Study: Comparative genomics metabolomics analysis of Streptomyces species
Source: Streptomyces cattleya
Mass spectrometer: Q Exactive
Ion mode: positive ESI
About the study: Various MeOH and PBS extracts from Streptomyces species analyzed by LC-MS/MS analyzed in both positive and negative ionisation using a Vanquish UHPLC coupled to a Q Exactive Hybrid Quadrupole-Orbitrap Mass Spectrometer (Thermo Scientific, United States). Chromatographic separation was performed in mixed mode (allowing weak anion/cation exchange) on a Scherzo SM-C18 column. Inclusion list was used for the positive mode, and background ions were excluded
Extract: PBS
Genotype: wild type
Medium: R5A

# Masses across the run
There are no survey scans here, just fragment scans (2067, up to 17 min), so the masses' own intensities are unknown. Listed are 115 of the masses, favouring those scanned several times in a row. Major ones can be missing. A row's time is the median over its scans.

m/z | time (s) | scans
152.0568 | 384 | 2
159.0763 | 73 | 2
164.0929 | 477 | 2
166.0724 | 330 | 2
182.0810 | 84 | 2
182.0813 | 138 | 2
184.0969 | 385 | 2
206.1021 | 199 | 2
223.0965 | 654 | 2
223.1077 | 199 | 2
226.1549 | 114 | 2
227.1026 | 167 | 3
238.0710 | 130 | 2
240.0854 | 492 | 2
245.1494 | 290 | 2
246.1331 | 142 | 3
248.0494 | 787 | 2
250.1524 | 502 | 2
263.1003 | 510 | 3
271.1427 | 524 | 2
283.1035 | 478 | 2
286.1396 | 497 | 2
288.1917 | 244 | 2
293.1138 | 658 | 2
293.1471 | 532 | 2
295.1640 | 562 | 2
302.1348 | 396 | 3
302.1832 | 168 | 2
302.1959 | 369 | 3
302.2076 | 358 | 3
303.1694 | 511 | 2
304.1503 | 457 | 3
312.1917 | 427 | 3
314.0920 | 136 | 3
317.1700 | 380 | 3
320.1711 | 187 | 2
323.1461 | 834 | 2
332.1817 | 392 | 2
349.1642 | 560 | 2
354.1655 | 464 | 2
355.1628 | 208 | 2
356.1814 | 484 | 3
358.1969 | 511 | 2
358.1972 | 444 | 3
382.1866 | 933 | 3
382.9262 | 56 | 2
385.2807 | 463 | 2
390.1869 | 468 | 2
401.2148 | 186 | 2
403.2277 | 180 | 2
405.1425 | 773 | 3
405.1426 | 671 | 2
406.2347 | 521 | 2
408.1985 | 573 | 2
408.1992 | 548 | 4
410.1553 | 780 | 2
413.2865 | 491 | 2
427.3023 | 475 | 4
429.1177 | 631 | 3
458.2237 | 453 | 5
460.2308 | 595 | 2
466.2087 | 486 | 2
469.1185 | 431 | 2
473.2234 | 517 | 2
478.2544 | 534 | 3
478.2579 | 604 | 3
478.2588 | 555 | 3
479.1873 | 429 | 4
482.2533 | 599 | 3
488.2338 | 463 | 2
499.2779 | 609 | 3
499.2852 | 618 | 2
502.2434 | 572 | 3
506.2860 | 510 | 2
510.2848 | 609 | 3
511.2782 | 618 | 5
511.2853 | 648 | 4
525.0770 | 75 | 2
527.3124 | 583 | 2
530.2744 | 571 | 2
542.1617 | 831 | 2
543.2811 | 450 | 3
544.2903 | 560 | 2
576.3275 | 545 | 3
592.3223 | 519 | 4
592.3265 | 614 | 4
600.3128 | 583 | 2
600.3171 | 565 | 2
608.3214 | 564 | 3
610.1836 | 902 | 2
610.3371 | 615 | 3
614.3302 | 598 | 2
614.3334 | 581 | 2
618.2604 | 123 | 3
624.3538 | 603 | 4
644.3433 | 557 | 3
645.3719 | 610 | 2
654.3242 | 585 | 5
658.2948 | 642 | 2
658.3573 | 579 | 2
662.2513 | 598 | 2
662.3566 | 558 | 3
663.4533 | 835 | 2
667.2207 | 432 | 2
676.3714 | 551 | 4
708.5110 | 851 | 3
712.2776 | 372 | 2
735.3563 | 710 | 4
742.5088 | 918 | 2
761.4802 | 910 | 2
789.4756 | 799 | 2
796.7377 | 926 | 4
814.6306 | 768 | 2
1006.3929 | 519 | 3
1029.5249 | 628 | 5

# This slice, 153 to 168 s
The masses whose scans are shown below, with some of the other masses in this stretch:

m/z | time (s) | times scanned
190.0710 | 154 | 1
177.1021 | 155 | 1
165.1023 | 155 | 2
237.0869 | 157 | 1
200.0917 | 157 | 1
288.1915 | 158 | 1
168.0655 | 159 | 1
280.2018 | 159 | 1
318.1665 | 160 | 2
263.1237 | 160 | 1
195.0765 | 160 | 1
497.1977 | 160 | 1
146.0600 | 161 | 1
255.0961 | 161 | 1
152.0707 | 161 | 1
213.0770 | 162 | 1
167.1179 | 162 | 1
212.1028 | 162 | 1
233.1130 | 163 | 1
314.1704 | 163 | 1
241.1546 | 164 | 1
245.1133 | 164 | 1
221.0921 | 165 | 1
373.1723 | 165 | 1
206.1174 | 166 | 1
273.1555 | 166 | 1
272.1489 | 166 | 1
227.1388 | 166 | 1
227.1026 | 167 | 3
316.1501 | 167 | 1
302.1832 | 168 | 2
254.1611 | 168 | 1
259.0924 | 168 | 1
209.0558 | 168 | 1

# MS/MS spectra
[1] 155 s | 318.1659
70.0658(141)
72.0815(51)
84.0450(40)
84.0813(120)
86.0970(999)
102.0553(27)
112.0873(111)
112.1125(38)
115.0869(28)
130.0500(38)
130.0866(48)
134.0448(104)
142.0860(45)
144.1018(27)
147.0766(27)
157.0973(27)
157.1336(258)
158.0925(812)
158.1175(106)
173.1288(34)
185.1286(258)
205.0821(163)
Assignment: C13H24N3O6+; most likely C13H23N3O6 as [M+H]+. No structure assigned. (p = 0.95).
Assigned peaks:
205.0821 = C7H13N2O5+
185.1286 = C9H17N2O2+
158.1175 = C8H16NO2+
158.0925 = C6H12N3O2+
157.1336 = C8H17N2O+
142.0860 = C7H12NO2+
134.0448 = C4H8NO4+
130.0866 = C6H12NO2+
112.0873 = C5H10N3+
86.0970 = C5H12N+
84.0813 = C5H10N+
72.0815 = C4H10N+
70.0658 = C4H8N+

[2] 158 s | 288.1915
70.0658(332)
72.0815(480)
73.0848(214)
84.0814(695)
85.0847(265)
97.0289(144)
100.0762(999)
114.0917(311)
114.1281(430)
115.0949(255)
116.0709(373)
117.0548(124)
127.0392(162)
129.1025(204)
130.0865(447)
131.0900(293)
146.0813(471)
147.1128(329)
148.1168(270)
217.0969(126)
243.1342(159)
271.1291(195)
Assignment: C13H26N3O4+; most likely C13H25N3O4 as [M+H]+. No structure assigned. (p = 0.85).
Assigned peaks:
243.1342 = C11H19N2O4+ (loss of C2H7N)
147.1128 = C6H15N2O2+
146.0813 = C6H12NO3+
130.0865 = C6H12NO2+
129.1025 = C6H13N2O+
127.0392 = C6H7O3+
117.0548 = C5H9O3+
116.0709 = C5H10NO2+
114.1281 = C7H16N+
114.0917 = C6H12NO+
100.0762 = C5H10NO+
97.0289 = C5H5O2+
84.0814 = C5H10N+
72.0815 = C4H10N+
70.0658 = C4H8N+

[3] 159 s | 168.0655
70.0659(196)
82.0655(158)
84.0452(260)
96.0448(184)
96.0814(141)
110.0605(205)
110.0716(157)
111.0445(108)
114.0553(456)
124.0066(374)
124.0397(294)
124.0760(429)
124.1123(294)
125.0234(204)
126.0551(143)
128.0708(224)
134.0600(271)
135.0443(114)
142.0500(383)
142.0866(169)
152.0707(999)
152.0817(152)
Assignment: Ion formula C8H10NO3+; adduct and structure open. (p = 0.99).
Assigned peaks:
142.0500 = C6H8NO3+ (loss of C2H2)
126.0551 = C6H8NO2+ (loss of C2H2O)
125.0234 = C6H5O3+ (loss of C2H5N)
124.0760 = C7H10NO+ (loss of CO2)
124.0397 = C6H6NO2+ (loss of C2H4O)
114.0553 = C5H8NO2+ (loss of C3H2O)
111.0445 = C6H7O2+ (loss of C2H3NO)
110.0605 = C6H8NO+ (loss of C2H2O2)
96.0814 = C6H10N+ (loss of C2O3)
96.0448 = C5H6NO+ (loss of C3H4O2)
84.0452 = C4H6NO+ (loss of C4H4O2)
82.0655 = C5H8N+ (loss of C3H2O3)
70.0659 = C4H8N+ (loss of C4H2O3)

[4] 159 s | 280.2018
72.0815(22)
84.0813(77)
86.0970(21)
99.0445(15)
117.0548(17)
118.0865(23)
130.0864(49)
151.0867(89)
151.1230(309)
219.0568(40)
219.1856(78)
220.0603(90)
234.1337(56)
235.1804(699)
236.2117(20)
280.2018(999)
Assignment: Ion formula C15H26N3O2+; adduct and structure open. (p = 0.99). Class: Carboxylic acids and derivatives.
Assigned peaks:
280.2018 = precursor
235.1804 = C14H23N2O+ (loss of CH3NO)
219.1856 = C14H23N2+ (loss of CH3NO2)
151.1230 = C9H15N2+
151.0867 = C8H11N2O+
130.0864 = C6H12NO2+
84.0813 = C5H10N+

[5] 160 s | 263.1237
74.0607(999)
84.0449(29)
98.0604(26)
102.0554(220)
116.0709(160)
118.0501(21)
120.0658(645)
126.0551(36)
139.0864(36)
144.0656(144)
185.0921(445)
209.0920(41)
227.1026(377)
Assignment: C10H19N2O6+; most likely C10H18N2O6 as [M+H]+. No structure assigned. (p = 1.00). Class: Carboxylic acids and derivatives.
Structure candidates for C10H18N2O6 [M+H]+, most likely first:
CC(=O)NC(C(=O)NC(C(=O)O)C(C)O)C(C)O (in silico) (11%)
not listed (89%)
Assigned peaks:
227.1026 = C10H15N2O4+ (loss of 2 H2O)
209.0920 = C10H13N2O3+ (loss of 3 H2O)
185.0921 = C8H13N2O3+ (loss of C2H6O3)
144.0656 = C6H10NO3+
120.0658 = C4H10NO3+
116.0709 = C5H10NO2+
102.0554 = C4H8NO2+
74.0607 = C3H8NO+

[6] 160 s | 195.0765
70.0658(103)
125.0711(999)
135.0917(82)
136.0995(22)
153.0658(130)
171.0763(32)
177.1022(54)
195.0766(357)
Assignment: Ion formula C9H11N2O3+; adduct and structure open. (p = 1.00).
Assigned peaks:
195.0766 = precursor
153.0658 = C7H9N2O2+ (loss of C2H2O)
125.0711 = C6H9N2O+ (loss of C3H2O2)
70.0658 = C4H8N+

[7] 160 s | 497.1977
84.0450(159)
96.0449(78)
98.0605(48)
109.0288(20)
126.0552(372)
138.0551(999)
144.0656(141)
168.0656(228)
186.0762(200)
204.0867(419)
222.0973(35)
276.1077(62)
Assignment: [M+H]+ of (NAG)(NAM)-None (C19H32N2O13); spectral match. C1(CO)OC(O)C(NC(C)=O)C(OC(C)C(=O)O)C1OC1OC(CO)C(O)C(O)C1NC(C)=O. Compound class: Organic oxygen compounds / Organooxygen compounds.
Assigned peaks:
276.1077 = C11H18NO7+ (piece *C1C(CO)OC(O)C(NC(C)=O)C1OC(C)C(=O)O)
204.0867 = C8H14NO5+ HexNAc oxonium
186.0762 = C8H12NO4+
168.0656 = C8H10NO3+
144.0656 = C6H10NO3+
138.0551 = C7H8NO2+
126.0552 = C6H8NO2+
98.0605 = C5H8NO+
84.0450 = C4H6NO+

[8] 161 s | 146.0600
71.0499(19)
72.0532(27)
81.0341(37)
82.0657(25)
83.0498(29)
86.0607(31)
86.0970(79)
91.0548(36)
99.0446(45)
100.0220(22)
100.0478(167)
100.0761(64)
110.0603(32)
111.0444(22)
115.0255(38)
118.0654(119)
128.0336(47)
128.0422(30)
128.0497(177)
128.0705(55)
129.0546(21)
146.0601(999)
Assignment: Ion formula C9H8NO+; adduct and structure open.

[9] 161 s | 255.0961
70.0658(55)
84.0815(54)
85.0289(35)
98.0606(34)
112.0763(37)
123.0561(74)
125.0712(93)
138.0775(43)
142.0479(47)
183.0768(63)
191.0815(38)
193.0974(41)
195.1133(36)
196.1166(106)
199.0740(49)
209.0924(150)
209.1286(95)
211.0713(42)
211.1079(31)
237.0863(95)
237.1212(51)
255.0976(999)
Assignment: Precursor loses H2O to 237.0863, CO2 to 211.1079, CH2O2 + H2O to 191.0815. Small ions: 138.0775 C5H8N5+, 125.0712 C6H9N2O+, 112.0763 C6H10NO+, 98.0606 C5H8NO+, 85.0289 C4H5O2+, 84.0815 C5H10N+, 70.0658 C4H8N+.

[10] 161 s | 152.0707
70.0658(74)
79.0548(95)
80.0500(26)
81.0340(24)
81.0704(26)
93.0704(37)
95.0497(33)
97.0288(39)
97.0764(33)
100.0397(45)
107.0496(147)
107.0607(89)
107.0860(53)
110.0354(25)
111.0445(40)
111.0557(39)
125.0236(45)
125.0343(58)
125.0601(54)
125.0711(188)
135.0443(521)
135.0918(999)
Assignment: Ion formula probably C8H10NO2+. Much of the strong signal is not assigned to this ion.

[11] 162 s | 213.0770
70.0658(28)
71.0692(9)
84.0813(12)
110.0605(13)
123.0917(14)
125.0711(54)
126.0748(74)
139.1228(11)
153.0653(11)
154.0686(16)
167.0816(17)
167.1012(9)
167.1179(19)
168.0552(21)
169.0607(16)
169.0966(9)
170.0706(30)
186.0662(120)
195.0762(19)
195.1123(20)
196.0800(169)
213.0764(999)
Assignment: Precursor loses HCN to 186.0662, HNCO to 170.0706, CH3NO to 168.0552. Small ions: 123.0917 C7H11N2+, 110.0605 C6H8NO+, 70.0658 C4H8N+.

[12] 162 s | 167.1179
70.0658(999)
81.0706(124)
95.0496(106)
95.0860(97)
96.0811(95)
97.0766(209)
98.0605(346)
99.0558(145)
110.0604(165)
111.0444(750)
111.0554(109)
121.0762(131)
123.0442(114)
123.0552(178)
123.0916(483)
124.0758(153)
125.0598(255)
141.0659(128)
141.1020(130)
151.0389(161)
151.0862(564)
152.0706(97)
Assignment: Ion formula C9H15N2O+; adduct and structure open. (p = 0.99).
Assigned peaks:
151.0862 = C8H11N2O+ (loss of CH4)
141.1020 = C7H13N2O+ (loss of C2H2)
124.0758 = C7H10NO+ (loss of C2H5N)
123.0916 = C7H11N2+ (loss of C2H4O)
123.0552 = C6H7N2O+ (loss of C3H8)
121.0762 = C7H9N2+ (loss of C2H6O)
111.0554 = C5H7N2O+ (loss of C4H8)
110.0604 = C6H8NO+ (loss of C3H7N)
99.0558 = C4H7N2O+ (loss of C5H8)
98.0605 = C5H8NO+ (loss of C4H7N)
97.0766 = C5H9N2+ (loss of C4H6O)
96.0811 = C6H10N+ (loss of C3H5NO)
95.0860 = C7H11+ (loss of C2H4N2O)
95.0496 = C6H7O+ (loss of C3H8N2)
81.0706 = C6H9+ (loss of C3H6N2O)
70.0658 = C4H8N+ (loss of C5H7NO)

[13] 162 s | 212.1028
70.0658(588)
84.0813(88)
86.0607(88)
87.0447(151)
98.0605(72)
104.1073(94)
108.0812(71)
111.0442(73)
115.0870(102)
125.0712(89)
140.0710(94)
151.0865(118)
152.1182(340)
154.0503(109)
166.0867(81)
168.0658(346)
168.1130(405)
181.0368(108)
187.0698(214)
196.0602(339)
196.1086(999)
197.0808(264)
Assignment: C9H14N3O3+; most likely C9H13N3O3 as [M+H]+. No structure assigned. A better scan would help confirm this. (p = 0.76).
Assigned peaks:
197.0808 = C8H11N3O3+•
168.1130 = C8H14N3O+ (loss of CO2)
168.0658 = C8H10NO3+ (loss of CH4N2)
154.0503 = C7H8NO3+ (loss of C2H6N2)
151.0865 = C8H11N2O+ (loss of CH3NO2)
140.0710 = C7H10NO2+ (loss of C2H4N2O)
125.0712 = C6H9N2O+ (loss of C3H5NO2)
115.0870 = C5H11N2O+ (loss of C4H3NO2)
111.0442 = C6H7O2+
108.0812 = C7H10N+
98.0605 = C5H8NO+
87.0447 = C4H7O2+
86.0607 = C4H8NO+
84.0813 = C5H10N+
70.0658 = C4H8N+

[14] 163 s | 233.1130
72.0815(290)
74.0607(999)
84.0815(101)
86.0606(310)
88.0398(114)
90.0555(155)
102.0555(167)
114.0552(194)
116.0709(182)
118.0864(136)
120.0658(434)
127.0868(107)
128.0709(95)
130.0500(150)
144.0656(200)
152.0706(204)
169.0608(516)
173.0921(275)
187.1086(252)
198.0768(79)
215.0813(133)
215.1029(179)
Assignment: C9H17N2O5+; most likely C9H16N2O5 as [M+H]+. No structure assigned. (p = 0.95). Class: Carboxylic acids and derivatives.
Assigned peaks:
215.1029 = C9H15N2O4+ (loss of H2O)
198.0768 = C9H12NO4+ (loss of H2O + NH3)
187.1086 = C8H15N2O3+ (loss of CH2O2)
173.0921 = C7H13N2O3+ (loss of C2H4O2)
169.0608 = C7H9N2O3+
152.0706 = C8H10NO2+
144.0656 = C6H10NO3+ (loss of C3H7NO2)
130.0500 = C5H8NO3+
128.0709 = C6H10NO2+
127.0868 = C6H11N2O+
120.0658 = C4H10NO3+
118.0864 = C5H12NO2+
116.0709 = C5H10NO2+
114.0552 = C5H8NO2+
102.0555 = C4H8NO2+
90.0555 = C3H8NO2+
88.0398 = C3H6NO2+
86.0606 = C4H8NO+
84.0815 = C5H10N+
74.0607 = C3H8NO+
72.0815 = C4H10N+

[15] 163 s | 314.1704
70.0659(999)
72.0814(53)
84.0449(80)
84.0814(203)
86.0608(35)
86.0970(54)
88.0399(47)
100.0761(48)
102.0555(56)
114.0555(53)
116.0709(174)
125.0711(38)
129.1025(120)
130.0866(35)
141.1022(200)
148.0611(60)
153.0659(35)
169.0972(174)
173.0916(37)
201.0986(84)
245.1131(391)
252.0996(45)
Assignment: Ion formula probably C14H24N3O5+. This spectrum alone may not be enough to confirm it. (p = 0.54).
Assigned peaks:
245.1131 = C10H17N2O5+ (loss of C4H7N)
169.0972 = C8H13N2O2+
148.0611 = C5H10NO4+
141.1022 = C7H13N2O+
129.1025 = C6H13N2O+
116.0709 = C5H10NO2+
114.0555 = C5H8NO2+
102.0555 = C4H8NO2+
100.0761 = C5H10NO+
88.0399 = C3H6NO2+
86.0970 = C5H12N+
84.0814 = C5H10N+
84.0449 = C4H6NO+
72.0814 = C4H10N+
70.0659 = C4H8N+

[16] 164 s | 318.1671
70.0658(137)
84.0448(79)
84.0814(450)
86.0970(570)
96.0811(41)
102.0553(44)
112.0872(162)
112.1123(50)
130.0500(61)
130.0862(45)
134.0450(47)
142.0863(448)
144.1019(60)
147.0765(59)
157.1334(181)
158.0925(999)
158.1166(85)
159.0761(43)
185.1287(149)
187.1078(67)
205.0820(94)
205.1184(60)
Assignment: Small ions: 158.0925 C6H12N3O2+, 147.0765 C5H11N2O3+, 144.1019 C7H14NO2+, 142.0863 C7H12NO2+, 130.0500 C5H8NO3+, 112.0872 C5H10N3+, 86.0970 C5H12N+, 84.0814 C5H10N+, 84.0448 C4H6NO+, 70.0658 C4H8N+.

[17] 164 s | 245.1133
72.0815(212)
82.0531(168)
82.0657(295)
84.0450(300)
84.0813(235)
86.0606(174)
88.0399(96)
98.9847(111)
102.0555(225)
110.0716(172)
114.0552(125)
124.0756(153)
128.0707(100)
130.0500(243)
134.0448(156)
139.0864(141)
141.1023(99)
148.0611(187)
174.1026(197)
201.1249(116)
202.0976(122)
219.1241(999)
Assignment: C10H17N2O5+; most likely C10H16N2O5 as [M+H]+. No structure assigned. A better scan would help confirm this. (p = 0.78).
Assigned peaks:
148.0611 = C5H10NO4+ (loss of C5H7NO)
141.1023 = C7H13N2O+
139.0864 = C7H11N2O+
134.0448 = C4H8NO4+
130.0500 = C5H8NO3+
128.0707 = C6H10NO2+
124.0756 = C7H10NO+
114.0552 = C5H8NO2+
102.0555 = C4H8NO2+
88.0399 = C3H6NO2+
86.0606 = C4H8NO+
84.0813 = C5H10N+
84.0450 = C4H6NO+
82.0657 = C5H8N+
72.0815 = C4H10N+

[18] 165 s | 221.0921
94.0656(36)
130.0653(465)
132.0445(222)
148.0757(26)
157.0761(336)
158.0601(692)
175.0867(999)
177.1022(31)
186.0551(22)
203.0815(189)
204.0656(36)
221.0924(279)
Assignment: C11H13N2O3+; most likely C11H12N2O3 as [M+H]+. No structure assigned. (p = 0.97).
Structure candidates for C11H12N2O3 [M+H]+, most likely first:
Oxindolylalanine, NC(CC1C(=O)Nc2ccccc21)C(=O)O (38%)
O=C(O)C1CC2c3ccccc3NOC2N1 (4%)
2-(3-amino-2-oxo-3,4-dihydro-1H-quinolin-4-yl)acetic acid, NC1C(=O)Nc2ccccc2C1CC(=O)O (4%)
O=C(O)C1CC2(O)c3ccccc3NC2N1 (3%)
not listed (51%)
Assigned peaks:
221.0924 = precursor
203.0815 = C11H11N2O2+ (loss of H2O)
175.0867 = C10H11N2O+ (loss of CH2O2)
158.0601 = C10H8NO+ (loss of CH5NO2)
157.0761 = C10H9N2+ (loss of CH2O2 + H2O)
132.0445 = C8H6NO+ (loss of C3H7NO2)
130.0653 = C9H8N+ (loss of C2H5NO3)

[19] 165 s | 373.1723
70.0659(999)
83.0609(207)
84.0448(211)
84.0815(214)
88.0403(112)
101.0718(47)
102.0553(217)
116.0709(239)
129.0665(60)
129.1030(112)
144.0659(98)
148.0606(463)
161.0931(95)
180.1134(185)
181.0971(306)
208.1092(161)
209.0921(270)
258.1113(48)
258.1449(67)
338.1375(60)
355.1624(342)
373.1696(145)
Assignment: C15H25N4O7+; most likely C15H24N4O7 as [M+H]+. No structure assigned. (p = 0.95).
Structure candidates for C15H24N4O7 [M+H]+, most likely first:
Gln-Pro-Glu, NC(=O)CCC(N)C(=O)N1CCCC1C(=O)NC(CCC(=O)O)C(=O)O (37%)
not listed (63%)
Assigned peaks:
373.1696 = precursor
355.1624 = C15H23N4O6+ (loss of H2O)
258.1449 = C11H20N3O4+
209.0921 = C10H13N2O3+
208.1092 = C10H14N3O2+
181.0971 = C9H13N2O2+
180.1134 = C9H14N3O+
161.0931 = C6H13N2O3+
148.0606 = C5H10NO4+
144.0659 = C6H10NO3+
129.1030 = C6H13N2O+
129.0665 = C5H9N2O2+
116.0709 = C5H10NO2+
102.0553 = C4H8NO2+
101.0718 = C4H9N2O+
88.0403 = C3H6NO2+
84.0815 = C5H10N+
84.0448 = C4H6NO+
83.0609 = C4H7N2+
70.0659 = C4H8N+

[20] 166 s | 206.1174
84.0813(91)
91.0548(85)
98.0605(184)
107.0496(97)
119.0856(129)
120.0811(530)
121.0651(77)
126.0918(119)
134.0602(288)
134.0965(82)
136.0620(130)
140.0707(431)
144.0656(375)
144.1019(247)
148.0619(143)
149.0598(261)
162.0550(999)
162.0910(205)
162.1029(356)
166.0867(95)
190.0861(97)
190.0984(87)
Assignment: Ion formula probably C12H16NO2+. (p = 0.77).
Assigned peaks:
190.0861 = C11H12NO2+ (loss of CH4)
166.0867 = C9H12NO2+ (loss of C3H4)
162.0910 = C10H12NO+ (loss of C2H4O)
162.0550 = C9H8NO2+ (loss of C3H8)
149.0598 = C9H9O2+ (loss of C3H7N)
140.0707 = C7H10NO2+ (loss of C5H6)
134.0965 = C9H12N+ (loss of C3H4O2)
134.0602 = C8H8NO+ (loss of C4H8O)
126.0918 = C7H12NO+ (loss of C5H4O)
121.0651 = C8H9O+ (loss of C4H7NO)
120.0811 = C8H10N+ (loss of C4H6O2)
119.0856 = C9H11+ (loss of C3H5NO2)
107.0496 = C7H7O+ (loss of C5H9NO)
98.0605 = C5H8NO+
91.0548 = C7H7+
84.0813 = C5H10N+

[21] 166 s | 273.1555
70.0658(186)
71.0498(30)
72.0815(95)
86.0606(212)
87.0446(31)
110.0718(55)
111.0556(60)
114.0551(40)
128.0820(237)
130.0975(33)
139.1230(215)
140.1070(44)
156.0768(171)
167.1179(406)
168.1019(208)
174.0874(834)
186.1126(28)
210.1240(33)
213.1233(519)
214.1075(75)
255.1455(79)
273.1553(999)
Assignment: C11H21N4O4+; most likely C11H20N4O4 as [M+H]+. No structure assigned. (p = 0.95). Class: Carboxylic acids and derivatives.
Assigned peaks:
273.1553 = precursor
255.1455 = C11H19N4O3+ (loss of H2O)
214.1075 = C10H16NO4+ (loss of CH5N3)
213.1233 = C10H17N2O3+ (loss of CH4N2O)
174.0874 = C6H12N3O3+ (loss of C5H9NO)
168.1019 = C9H14NO2+
167.1179 = C9H15N2O+
156.0768 = C6H10N3O2+
140.1070 = C8H14NO+
139.1230 = C8H15N2+
128.0820 = C5H10N3O+
114.0551 = C5H8NO2+
111.0556 = C5H7N2O+
110.0718 = C5H8N3+
86.0606 = C4H8NO+
72.0815 = C4H10N+
70.0658 = C4H8N+

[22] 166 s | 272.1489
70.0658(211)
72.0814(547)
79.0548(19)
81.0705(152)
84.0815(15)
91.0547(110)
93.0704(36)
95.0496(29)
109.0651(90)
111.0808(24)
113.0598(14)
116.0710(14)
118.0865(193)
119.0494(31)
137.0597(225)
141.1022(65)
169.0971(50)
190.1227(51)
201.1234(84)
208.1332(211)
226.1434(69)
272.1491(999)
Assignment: C13H22NO5+; most likely C13H21NO5 as [M+H]+. No structure assigned. (p = 0.73).
Assigned peaks:
272.1491 = precursor
226.1434 = C12H20NO3+ (loss of CH2O2)
208.1332 = C12H18NO2+ (loss of CH2O2 + H2O)
190.1227 = C12H16NO+
137.0597 = C8H9O2+
119.0494 = C8H7O+
118.0865 = C5H12NO2+
111.0808 = C7H11O+
109.0651 = C7H9O+
95.0496 = C6H7O+
93.0704 = C7H9+
91.0547 = C7H7+
81.0705 = C6H9+
72.0814 = C4H10N+
70.0658 = C4H8N+

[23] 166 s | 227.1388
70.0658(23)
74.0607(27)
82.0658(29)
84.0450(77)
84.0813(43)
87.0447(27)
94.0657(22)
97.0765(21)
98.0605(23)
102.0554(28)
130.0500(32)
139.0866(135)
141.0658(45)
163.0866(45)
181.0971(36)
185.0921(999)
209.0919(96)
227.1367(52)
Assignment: C11H19N2O3+; most likely C11H18N2O3 as [M+H]+. No structure assigned. (p = 0.84).
Assigned peaks:
185.0921 = C8H13N2O3+ (loss of C3H6)
163.0866 = C9H11N2O+
141.0658 = C6H9N2O2+ (loss of C5H10O)
139.0866 = C7H11N2O+ (loss of C4H8O2)
84.0813 = C5H10N+
84.0450 = C4H6NO+

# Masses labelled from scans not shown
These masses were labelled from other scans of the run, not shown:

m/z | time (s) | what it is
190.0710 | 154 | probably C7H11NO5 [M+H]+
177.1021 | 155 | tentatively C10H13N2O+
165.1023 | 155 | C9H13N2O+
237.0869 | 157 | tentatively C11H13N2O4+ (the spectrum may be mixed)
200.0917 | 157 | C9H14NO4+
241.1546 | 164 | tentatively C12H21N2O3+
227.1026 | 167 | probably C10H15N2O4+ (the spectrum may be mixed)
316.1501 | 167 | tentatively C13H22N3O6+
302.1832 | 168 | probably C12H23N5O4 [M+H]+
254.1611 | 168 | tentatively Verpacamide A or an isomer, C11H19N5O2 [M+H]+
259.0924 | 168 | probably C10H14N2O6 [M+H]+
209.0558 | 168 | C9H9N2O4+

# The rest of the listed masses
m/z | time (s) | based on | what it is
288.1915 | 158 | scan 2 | probably C13H25N3O4 [M+H]+
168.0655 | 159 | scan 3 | C8H10NO3+
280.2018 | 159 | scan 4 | C15H26N3O2+
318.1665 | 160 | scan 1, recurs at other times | probably C13H23N3O6 [M+H]+ (perhaps background, or a peak's tail)
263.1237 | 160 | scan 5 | probably C10H18N2O6 [M+H]+
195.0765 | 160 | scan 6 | C9H11N2O3+
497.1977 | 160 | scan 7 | putatively (NAG)(NAM)-None, C19H32N2O13 [M+H]+
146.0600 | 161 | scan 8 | probably C9H8NO+
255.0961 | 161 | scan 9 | not assigned
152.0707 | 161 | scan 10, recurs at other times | tentatively C8H10NO2+ (the spectrum may be mixed) (perhaps background, or a peak's tail)
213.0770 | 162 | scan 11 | not assigned
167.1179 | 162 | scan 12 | C9H15N2O+
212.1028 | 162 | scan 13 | probably C9H13N3O3 [M+H]+
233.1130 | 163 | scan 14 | probably C9H16N2O5 [M+H]+
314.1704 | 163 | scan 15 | tentatively C14H24N3O5+
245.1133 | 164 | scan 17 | probably C10H16N2O5 [M+H]+
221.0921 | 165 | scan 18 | probably C11H12N2O3 [M+H]+
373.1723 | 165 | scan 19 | probably C15H24N4O7 [M+H]+
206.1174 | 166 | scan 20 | tentatively C12H16NO2+
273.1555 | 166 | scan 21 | probably C11H20N4O4 [M+H]+
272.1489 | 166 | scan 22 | probably C13H21NO5 [M+H]+
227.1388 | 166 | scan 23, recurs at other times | probably C11H18N2O3 [M+H]+ (perhaps background, or a peak's tail)